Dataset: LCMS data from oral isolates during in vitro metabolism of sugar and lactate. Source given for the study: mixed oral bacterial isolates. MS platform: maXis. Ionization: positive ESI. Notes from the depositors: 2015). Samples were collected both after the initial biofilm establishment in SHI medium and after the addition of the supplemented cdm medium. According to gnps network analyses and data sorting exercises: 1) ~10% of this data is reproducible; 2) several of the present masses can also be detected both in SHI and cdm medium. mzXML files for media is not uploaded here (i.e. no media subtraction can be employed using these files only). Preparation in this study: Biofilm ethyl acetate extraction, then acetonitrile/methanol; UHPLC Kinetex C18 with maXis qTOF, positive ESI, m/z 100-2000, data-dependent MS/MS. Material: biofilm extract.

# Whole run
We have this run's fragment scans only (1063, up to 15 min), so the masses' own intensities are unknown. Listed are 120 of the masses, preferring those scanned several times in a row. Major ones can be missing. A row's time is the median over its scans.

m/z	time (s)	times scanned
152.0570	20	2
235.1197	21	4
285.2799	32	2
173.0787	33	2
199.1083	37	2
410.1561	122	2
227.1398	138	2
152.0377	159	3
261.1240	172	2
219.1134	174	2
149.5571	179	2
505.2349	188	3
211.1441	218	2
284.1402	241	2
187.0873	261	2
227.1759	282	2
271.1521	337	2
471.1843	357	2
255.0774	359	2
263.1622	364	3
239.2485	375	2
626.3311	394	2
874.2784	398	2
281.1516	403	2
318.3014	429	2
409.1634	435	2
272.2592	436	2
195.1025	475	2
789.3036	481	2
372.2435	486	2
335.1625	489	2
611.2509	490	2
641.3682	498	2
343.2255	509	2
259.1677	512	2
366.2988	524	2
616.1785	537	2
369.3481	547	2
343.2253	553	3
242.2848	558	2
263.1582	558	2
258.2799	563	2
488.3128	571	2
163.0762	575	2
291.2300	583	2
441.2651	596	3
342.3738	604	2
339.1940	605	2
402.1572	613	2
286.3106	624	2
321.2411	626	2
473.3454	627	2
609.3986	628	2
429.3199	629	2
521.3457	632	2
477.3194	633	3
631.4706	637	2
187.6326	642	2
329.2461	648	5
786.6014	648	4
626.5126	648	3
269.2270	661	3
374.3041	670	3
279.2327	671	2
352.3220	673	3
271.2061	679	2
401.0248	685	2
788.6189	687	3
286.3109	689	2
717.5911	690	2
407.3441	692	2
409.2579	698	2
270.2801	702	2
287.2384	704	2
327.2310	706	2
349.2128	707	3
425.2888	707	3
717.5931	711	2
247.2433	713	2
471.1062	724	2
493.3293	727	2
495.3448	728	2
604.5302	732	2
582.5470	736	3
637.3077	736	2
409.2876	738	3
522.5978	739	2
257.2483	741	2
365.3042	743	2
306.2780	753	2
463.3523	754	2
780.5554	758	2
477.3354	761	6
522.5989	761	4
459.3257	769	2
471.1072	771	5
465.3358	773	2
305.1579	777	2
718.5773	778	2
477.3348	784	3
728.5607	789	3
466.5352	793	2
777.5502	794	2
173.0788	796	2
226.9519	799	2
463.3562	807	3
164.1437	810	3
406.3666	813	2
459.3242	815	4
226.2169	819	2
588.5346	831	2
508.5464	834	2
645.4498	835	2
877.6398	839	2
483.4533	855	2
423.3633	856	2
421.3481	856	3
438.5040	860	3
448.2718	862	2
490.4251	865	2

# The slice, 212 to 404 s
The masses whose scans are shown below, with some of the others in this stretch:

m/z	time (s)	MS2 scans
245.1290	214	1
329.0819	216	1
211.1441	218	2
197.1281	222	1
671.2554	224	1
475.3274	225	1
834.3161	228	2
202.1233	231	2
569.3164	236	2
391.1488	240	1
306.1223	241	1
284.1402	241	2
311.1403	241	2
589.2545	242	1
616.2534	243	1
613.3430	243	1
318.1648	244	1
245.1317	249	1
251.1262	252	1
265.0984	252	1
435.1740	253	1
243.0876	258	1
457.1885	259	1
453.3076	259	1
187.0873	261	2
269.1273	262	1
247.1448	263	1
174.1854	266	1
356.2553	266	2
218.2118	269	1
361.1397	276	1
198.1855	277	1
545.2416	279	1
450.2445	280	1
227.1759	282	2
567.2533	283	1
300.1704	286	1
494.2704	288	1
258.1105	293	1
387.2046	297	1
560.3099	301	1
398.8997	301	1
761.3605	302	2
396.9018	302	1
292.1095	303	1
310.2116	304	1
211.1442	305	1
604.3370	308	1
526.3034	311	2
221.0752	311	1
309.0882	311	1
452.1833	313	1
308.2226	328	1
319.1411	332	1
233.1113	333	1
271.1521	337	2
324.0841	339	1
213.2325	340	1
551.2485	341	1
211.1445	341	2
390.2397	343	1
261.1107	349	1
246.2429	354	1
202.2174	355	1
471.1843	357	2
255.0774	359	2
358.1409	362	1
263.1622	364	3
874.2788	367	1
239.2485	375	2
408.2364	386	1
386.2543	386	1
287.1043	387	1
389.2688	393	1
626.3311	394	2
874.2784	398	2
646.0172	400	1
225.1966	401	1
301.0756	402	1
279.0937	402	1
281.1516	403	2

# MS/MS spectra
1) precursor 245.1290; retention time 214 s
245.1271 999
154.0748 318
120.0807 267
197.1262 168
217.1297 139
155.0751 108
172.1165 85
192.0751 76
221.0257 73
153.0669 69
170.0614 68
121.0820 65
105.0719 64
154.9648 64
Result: Best ion formula, uncertain: C14H17N2O2+.

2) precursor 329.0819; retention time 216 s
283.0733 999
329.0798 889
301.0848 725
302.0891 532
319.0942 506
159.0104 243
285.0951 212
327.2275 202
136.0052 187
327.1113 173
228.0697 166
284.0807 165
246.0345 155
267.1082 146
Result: Precursor loses CO to 301.0848, CH2O2 to 283.0733. No formula scored well. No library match.

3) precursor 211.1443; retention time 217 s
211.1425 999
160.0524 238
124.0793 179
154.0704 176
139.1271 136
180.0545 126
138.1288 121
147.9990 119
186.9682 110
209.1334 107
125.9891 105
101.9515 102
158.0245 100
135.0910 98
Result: Best ion formula, uncertain: C11H19N2O2+. This scan alone may not settle the call. Some main peaks are unassigned, so the spectrum may be mixed.

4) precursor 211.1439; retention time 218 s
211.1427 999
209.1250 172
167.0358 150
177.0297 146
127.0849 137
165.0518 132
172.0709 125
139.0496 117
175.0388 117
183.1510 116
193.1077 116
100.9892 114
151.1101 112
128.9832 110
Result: Best ion formula, uncertain: C11H19N2O2+. This scan alone may not settle the call.

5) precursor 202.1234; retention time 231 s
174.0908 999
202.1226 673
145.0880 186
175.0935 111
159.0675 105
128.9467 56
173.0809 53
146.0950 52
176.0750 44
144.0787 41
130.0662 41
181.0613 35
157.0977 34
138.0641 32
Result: C13H16NO+; most likely C13H15NO as [M+H]+. No structure assigned. This scan alone may not settle the call.
Possible structures (probability):
  0.13 6-ethoxy-2,4-dimethylquinoline, CCOc1ccc2nc(C)cc(C)c2c1 as [M+H]+
  0.04 4-ethoxy-1,6-dimethylquinolin-1-ium, CCOc1cc[n+](C)c2ccc(C)cc12 as [M]+
  0.83 something else
Annotated peaks:
  130.0662: C9H8N+ (C4H8O lost)
  144.0787: C10H10N+ (C3H6O lost)
  146.0950: C10H12N+ (C3H4O lost)
  174.0908: C11H12NO+ (C2H4 lost)
  202.1226: precursor

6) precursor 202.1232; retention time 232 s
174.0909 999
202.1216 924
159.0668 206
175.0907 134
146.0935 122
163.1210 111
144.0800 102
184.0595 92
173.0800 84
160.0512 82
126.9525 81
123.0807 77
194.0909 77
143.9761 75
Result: Best ion formula, uncertain: C13H16NO+.
Possible structures for C13H15NO [M+H]+ (probability):
  0.15 6-ethoxy-2,4-dimethylquinoline, CCOc1ccc2nc(C)cc(C)c2c1
  0.85 something else
Annotated peaks:
  123.0807: C8H11O+ (C5H5N lost)
  144.0800: C10H10N+ (C3H6O lost)
  174.0909: C11H12NO+ (C2H4 lost)
  202.1216: precursor

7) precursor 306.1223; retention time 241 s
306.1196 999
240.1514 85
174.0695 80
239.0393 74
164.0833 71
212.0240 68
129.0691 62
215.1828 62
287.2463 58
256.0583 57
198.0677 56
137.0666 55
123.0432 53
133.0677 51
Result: The ion is C16H17N3NaO2+. Another ion of the same compound would help confirm this.

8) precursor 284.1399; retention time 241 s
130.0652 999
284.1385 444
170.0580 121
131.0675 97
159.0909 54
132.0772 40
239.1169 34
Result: [M+H]+, C16H17N3O2, O=C1NC(Cc2c[nH]c3ccccc23)C(=O)N2CCCC12, cyclo(L-Trp-L-Pro) [level 2]. Class: Carboxylic acids and derivatives.
Annotated peaks:
  130.0652: C9H8N+ indolylmethyl (quinolinium)
  132.0772: C4H10N3O2+
  159.0909: C10H11N2+ tryptophan immonium
  170.0580: C11H8NO+
  284.1385: precursor

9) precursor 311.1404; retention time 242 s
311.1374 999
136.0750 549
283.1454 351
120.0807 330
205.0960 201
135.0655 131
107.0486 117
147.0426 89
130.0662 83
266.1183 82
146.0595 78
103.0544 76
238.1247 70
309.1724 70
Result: Best ion formula, uncertain: C18H19N2O3+.
Possible structures (probability):
  0.19 cyclo(L-Tyr-Phe), O=C1NC(Cc2ccc(O)cc2)C(=O)NC1Cc1ccccc1 as [M+H]+
  0.07 Tyr-Phe, NC(Cc1ccc(O)cc1)C(=O)NC(Cc1ccccc1)C(=O)O as [M+H-H2O]+
  0.74 something else
Annotated peaks:
  103.0544: C8H7+
  107.0486: C7H7O+
  120.0807: C8H10N+
  130.0662: C9H8N+
  136.0750: C8H10NO+
  146.0595: C9H8NO+
  147.0426: C9H7O2+
  205.0960: C11H13N2O2+
  238.1247: C16H16NO+ (C2H3NO2 lost)
  266.1183: C17H16NO2+ (CH3NO lost)
  283.1454: C17H19N2O2+ (CO lost)
  311.1374: precursor

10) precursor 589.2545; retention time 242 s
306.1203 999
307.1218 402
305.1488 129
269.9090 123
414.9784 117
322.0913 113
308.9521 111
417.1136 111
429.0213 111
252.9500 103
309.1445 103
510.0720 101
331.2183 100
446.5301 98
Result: Comes out with scan 8, and the two masses fit one molecule, C16H17N3O2, as [M+H]+ there and [2M+Na]+ here. cyclo(L-Trp-L-Pro), O=C1NC(Cc2c[nH]c3ccccc23)C(=O)N2CCCC12 or a close isomer (C16H17N3O2, [2M+Na]+). Class: Carboxylic acids and derivatives. Another ion of the same compound would help confirm this.

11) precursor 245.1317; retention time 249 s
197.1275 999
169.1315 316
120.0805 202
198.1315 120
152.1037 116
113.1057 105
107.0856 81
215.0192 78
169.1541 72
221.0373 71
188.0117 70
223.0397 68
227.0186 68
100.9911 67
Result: Best ion formula, uncertain: C14H17N2O2+. This scan alone may not settle the call.

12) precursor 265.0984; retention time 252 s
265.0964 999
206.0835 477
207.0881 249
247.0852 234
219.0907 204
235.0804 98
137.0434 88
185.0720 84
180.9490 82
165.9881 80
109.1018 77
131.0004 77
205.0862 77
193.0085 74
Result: C16H13N2O2+; most likely C16H12N2O2 as [M+H]+. No structure assigned.

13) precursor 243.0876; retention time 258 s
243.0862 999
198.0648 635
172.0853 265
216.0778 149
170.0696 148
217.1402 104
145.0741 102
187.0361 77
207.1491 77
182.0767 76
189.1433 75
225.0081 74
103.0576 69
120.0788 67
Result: Tentatively lumichrome, Cc1cc2nc3[nH]c(=O)[nH]c(=O)c3nc2cc1C (C12H10N4O2, [M+H]+). Class: Pteridines and derivatives.
Possible structures for C12H10N4O2 [M+H]+ (probability):
  0.62 lumichrome, Cc1cc2nc3[nH]c(=O)[nH]c(=O)c3nc2cc1C
  0.38 something else
Annotated peaks:
  145.0741: C9H9N2+ (C3H2N2O2 lost)
  170.0696: C10H8N3+ (C2H3NO2 lost)
  172.0853: C10H10N3+ (C2HNO2 lost)
  198.0648: C11H8N3O+ (CH3NO lost)
  216.0778: C11H10N3O2+ (HCN lost)
  243.0862: precursor

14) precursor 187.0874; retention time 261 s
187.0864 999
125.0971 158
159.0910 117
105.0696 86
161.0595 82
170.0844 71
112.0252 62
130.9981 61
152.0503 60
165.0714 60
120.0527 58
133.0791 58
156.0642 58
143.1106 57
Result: Precursor loses CO to 159.0910, H2O + NH3 to 152.0503. No formula scored well. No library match.

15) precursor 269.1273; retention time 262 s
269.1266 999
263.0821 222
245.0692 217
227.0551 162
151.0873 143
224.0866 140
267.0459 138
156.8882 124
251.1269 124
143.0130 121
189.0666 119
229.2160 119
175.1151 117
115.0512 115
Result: Best ion formula, uncertain: C14H18N2NaO2+. Another ion of the same compound would help confirm this. Some main peaks are unassigned, so the spectrum may be mixed.

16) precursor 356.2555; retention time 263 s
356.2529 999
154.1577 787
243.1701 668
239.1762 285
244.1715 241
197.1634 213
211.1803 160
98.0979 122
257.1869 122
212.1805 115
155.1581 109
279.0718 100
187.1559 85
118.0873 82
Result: By mass alone: 154.1577 C10H20N+, 118.0873 C5H12NO2+, 98.0979 C6H12N+. Formula candidates: C18H34N3O4+, score 0.27. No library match.

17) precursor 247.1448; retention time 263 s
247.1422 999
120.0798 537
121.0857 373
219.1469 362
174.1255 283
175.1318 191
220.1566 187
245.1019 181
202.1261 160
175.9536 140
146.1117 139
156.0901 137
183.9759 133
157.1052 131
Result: Best ion formula, uncertain: C14H19N2O2+. This scan alone may not settle the call.

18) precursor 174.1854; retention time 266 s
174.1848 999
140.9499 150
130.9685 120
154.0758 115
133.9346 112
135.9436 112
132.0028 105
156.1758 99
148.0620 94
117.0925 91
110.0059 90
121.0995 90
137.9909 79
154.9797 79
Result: Best ion formula, uncertain: C10H24NO+. This scan alone may not settle the call.

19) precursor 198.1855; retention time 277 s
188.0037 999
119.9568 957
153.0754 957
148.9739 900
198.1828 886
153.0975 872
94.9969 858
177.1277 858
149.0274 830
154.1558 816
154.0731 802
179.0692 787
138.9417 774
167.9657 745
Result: Best ion formula, uncertain: C12H24NO+. Another ion of the same compound would help confirm this. Some main peaks are unassigned, so the spectrum may be mixed.

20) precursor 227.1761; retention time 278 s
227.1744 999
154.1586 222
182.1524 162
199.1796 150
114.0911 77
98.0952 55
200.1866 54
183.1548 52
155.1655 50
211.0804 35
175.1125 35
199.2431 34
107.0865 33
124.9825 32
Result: Best ion formula, uncertain: C12H23N2O2+.

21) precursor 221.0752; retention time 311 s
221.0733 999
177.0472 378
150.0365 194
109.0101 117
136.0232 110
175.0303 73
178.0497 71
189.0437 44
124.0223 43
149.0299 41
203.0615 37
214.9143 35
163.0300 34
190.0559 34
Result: Formula C11H12N2OS, ion [M+H]+. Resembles 2-(4-Morpholinyl)benzothiazole (c1ccc2sc(N3CCOCC3)nc2c1) but not peak for peak; possibly an isomer. Class: Benzothiazoles.
Annotated peaks:
  109.0101: C6H5S+
  124.0223: C6H6NS+ (C5H7NO lost)
  150.0365: C8H8NS+ (C3H5NO lost)
  175.0303: C9H7N2S+ (C2H6O lost)
  177.0472: C9H9N2S+ (C2H4O lost)
  203.0615: C11H11N2S+ (H2O lost)
  221.0733: precursor

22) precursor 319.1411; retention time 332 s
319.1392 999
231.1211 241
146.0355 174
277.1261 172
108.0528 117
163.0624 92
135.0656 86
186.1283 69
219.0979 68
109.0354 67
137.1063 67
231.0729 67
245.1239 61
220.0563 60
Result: Precursor loses C2H2O to 277.1261. Formula candidates: C15H19N4O4+, score 0.17. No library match.

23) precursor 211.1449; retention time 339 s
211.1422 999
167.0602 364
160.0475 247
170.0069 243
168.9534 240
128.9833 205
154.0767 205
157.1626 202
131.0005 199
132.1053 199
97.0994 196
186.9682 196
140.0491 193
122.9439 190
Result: Best ion formula, uncertain: C11H19N2O2+. This scan alone may not settle the call. Some main peaks are unassigned, so the spectrum may be mixed.

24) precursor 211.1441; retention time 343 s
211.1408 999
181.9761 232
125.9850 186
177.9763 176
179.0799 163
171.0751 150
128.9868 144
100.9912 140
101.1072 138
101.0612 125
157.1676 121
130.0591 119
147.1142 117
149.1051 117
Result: By mass alone: 101.1072 C5H13N2+, 101.0612 C5H9O2+. No formula scored well. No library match.

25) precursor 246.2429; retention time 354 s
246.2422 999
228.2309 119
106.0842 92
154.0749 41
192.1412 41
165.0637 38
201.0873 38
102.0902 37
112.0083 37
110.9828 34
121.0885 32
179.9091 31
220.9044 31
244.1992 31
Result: Precursor loses H2O to 228.2309. By mass alone: 106.0842 C4H12NO2+. No formula scored well. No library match.

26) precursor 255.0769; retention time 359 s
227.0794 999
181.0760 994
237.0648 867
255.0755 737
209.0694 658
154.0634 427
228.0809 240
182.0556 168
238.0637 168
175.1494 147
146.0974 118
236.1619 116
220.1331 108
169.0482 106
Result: C14H11N2O3+; most likely C14H10N2O3 as [M+H]+. No structure assigned.
Possible structures for C14H10N2O3 [M+H]+ (probability):
  0.09 9H-Pyrido(3,4-b)indole-3-carboxylic acid, 1-acetyl-, CC(=O)c1nc(C(=O)O)cc2c1[nH]c1ccccc12
  0.08 O=C(O)c1cc2c([nH]c3ccccc32)c(C=CO)n1 (in silico)
  0.83 something else
Annotated peaks:
  154.0634: C11H8N+
  181.0760: C12H9N2+ (C2H2O3 lost)
  209.0694: C13H9N2O+ (CH2O2 lost)
  227.0794: C13H11N2O2+ (CO lost)
  237.0648: C14H9N2O2+ (H2O lost)
  255.0755: precursor

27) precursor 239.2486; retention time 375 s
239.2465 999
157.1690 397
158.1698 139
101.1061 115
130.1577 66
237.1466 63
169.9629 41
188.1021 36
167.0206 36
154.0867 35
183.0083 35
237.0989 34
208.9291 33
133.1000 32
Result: C15H31N2+; most likely C15H30N2 as [M+H]+. No structure assigned. Class: Organonitrogen compounds. This scan alone may not settle the call.
Possible structures for C15H30N2 [M+H]+ (probability):
  0.16 CCCCN(C=NC1CCCCC1)CCCC (in silico)
  0.84 something else
Annotated peaks:
  101.1061: C5H13N2+
  130.1577: C8H20N+
  157.1690: C9H21N2+ (C6H10 lost)
  239.2465: precursor

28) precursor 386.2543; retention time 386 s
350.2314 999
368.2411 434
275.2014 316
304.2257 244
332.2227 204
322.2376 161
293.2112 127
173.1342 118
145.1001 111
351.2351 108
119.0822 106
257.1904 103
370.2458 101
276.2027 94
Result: C20H36NO6+; most likely C20H35NO6 as [M+H]+. No structure assigned.
Annotated peaks:
  145.1001: C11H13+
  257.1904: C18H25O+
  275.2014: C18H27O2+
  293.2112: C18H29O3+ (C2H7NO3 lost)
  304.2257: C19H30NO2+
  322.2376: C19H32NO3+ (CH2O2 + H2O lost)
  332.2227: C20H30NO3+ (3 H2O lost)
  350.2314: C20H32NO4+ (2 H2O lost)
  368.2411: C20H34NO5+ (H2O lost)

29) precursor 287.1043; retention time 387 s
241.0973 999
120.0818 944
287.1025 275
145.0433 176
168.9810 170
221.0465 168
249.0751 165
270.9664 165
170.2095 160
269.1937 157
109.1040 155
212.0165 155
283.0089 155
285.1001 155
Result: Precursor loses CH2O2 to 241.0973. Formula candidates: C15H15N2O4+, score 0.50. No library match.

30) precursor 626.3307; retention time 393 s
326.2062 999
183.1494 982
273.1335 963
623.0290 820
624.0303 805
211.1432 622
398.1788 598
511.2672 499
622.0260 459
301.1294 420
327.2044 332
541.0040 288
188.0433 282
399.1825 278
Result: C31H44N7O7+; most likely C31H43N7O7 as [M+H]+. No structure assigned.
Annotated peaks:
  183.1494: C10H19N2O+
  211.1432: C11H19N2O2+

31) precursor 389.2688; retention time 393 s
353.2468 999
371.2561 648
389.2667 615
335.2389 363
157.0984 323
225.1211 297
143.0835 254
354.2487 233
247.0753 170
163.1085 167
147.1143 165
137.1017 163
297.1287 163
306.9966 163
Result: C24H37O4+; most likely C24H36O4 as [M+H]+. No structure assigned. Class: Steroids and steroid derivatives.
Possible structures (probability):
  0.09 3,12-Diketocholanic acid, CC(CCC(=O)O)C1CCC2C3CCC4CC(=O)CCC4(C)C3CC(=O)C12C as [M+H]+
  0.05 7-Ketodeoxycholic acid, CC(CCC(=O)O)C1CCC2C3C(=O)CC4CC(O)CCC4(C)C3CC(O)C12C as [M+H-H2O]+
  0.86 something else
Annotated peaks:
  143.0835: C11H11+
  335.2389: C24H31O+ (3 H2O lost)
  353.2468: C24H33O2+ (2 H2O lost)
  371.2561: C24H35O3+ (H2O lost)
  389.2667: precursor

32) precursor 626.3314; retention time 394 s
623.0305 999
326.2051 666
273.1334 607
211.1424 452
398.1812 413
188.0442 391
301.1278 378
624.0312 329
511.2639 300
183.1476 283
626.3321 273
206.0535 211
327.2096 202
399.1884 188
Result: C31H44N7O7+; most likely C31H43N7O7 as [M+H]+. No structure assigned.
Annotated peaks:
  183.1476: C10H19N2O+
  188.0442: C9H6N3O2+
  211.1424: C11H19N2O2+
  626.3321: precursor

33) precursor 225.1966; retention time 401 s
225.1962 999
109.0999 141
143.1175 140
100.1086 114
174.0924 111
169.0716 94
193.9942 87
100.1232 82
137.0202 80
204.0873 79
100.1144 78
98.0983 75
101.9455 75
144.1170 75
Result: Tentatively Dicyclohexylurea, O=C(NC1CCCCC1)NC1CCCCC1 (C13H24N2O, [M+H]+).

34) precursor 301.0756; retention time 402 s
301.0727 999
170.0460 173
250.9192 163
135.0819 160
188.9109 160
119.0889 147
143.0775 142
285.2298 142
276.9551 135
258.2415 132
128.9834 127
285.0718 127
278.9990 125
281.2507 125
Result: Best ion formula, uncertain: C18H15NaOP+. Another ion of the same compound would help confirm this. Some main peaks are unassigned, so the spectrum may be mixed.

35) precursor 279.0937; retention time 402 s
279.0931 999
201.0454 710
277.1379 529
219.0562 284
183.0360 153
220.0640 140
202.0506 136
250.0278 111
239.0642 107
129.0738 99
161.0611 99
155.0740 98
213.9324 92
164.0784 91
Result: Tentatively Triphenylphosphine oxide, O=P(c1ccccc1)(c1ccccc1)c1ccccc1 (C18H15OP, [M+H]+).

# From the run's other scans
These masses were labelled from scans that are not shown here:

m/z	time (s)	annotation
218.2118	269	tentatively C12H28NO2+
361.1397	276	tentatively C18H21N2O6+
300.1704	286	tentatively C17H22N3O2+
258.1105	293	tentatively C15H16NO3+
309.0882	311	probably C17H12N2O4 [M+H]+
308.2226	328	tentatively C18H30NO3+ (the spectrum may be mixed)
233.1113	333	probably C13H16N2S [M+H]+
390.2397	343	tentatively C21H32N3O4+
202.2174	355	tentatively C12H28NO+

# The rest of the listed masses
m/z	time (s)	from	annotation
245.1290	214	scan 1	tentatively C14H17N2O2+
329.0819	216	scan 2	unknown
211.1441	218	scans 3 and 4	tentatively C11H19N2O2+ (the spectrum may be mixed)
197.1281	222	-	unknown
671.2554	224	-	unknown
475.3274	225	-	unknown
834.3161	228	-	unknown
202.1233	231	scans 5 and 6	probably C13H15NO [M+H]+
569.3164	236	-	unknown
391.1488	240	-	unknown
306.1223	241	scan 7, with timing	probably [M+Na]+ of the molecule that gives 284.1402 (putatively cyclo(L-Trp-L-Pro))
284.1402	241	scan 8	putatively cyclo(L-Trp-L-Pro), C16H17N3O2 [M+H]+
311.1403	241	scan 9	tentatively C18H19N2O3+
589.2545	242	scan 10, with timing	probably [2M+Na]+ of the molecule that gives 284.1402 (putatively cyclo(L-Trp-L-Pro))
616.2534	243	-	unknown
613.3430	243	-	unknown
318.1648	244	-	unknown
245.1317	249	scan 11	tentatively C14H17N2O2+
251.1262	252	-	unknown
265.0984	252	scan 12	probably C16H12N2O2 [M+H]+
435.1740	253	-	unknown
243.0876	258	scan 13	tentatively lumichrome, C12H10N4O2 [M+H]+
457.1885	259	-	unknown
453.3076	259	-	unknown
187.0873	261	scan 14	unknown
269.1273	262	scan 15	tentatively C14H18N2NaO2+ (the spectrum may be mixed)
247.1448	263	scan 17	tentatively C14H19N2O2+
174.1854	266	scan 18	tentatively C10H24NO+
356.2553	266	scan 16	unknown
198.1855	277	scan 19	tentatively C12H24NO+ (the spectrum may be mixed)
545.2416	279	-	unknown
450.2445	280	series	likely a PEG-type polymer or detergent, one of a series 44.026 Da apart in neutral mass
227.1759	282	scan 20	tentatively C12H23N2O2+
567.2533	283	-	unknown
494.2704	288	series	likely a PEG-type polymer or detergent, one of a series 44.026 Da apart in neutral mass
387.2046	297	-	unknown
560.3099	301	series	likely a PEG-type polymer or detergent, one of a series 44.026 Da apart in neutral mass
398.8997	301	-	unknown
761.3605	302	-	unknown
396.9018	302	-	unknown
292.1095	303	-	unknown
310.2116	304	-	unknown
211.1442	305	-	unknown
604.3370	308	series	likely a PEG-type polymer or detergent, one of a series 44.026 Da apart in neutral mass
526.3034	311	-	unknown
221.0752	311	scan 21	tentatively 2-(4-Morpholinyl)benzothiazole or an isomer, C11H12N2OS [M+H]+, usually a lab contaminant
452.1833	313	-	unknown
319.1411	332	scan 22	unknown
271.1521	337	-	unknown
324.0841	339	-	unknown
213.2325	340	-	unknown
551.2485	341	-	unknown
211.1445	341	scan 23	tentatively C11H19N2O2+ (the spectrum may be mixed)
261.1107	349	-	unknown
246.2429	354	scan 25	unknown
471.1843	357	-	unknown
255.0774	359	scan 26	probably C14H10N2O3 [M+H]+
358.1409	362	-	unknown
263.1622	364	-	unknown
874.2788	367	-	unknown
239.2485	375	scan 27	probably C15H30N2 [M+H]+
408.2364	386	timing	probably [M+Na]+ of the molecule that gives 386.2543 (C20H35NO6)
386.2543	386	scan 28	probably C20H35NO6 [M+H]+
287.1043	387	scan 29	unknown
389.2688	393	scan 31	probably C24H36O4 [M+H]+
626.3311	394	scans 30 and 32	probably C31H43N7O7 [M+H]+
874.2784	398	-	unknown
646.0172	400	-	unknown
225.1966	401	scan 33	tentatively Dicyclohexylurea, C13H24N2O [M+H]+, usually a lab contaminant
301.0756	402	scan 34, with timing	probably [M+Na]+ of the molecule that gives 279.0937 (tentatively Triphenylphosphine oxide), usually a lab contaminant
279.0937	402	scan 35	tentatively Triphenylphosphine oxide, C18H15OP [M+H]+, usually a lab contaminant
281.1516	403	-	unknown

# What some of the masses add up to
- At 241 s, 3 masses probably come from one molecule, putatively cyclo(L-Trp-L-Pro) (C16H17N3O2): 284.1402 [M+H]+, 306.1223 [M+Na]+ and 589.2545 [2M+Na]+.
- At 386 s, 2 masses probably come from one molecule, C20H35NO6: 386.2543 [M+H]+ and 408.2364 [M+Na]+.
- At 402 s, 2 masses probably come from one molecule, tentatively Triphenylphosphine oxide (C18H15OP), usually a lab contaminant: 279.0937 [M+H]+ and 301.0756 [M+Na]+.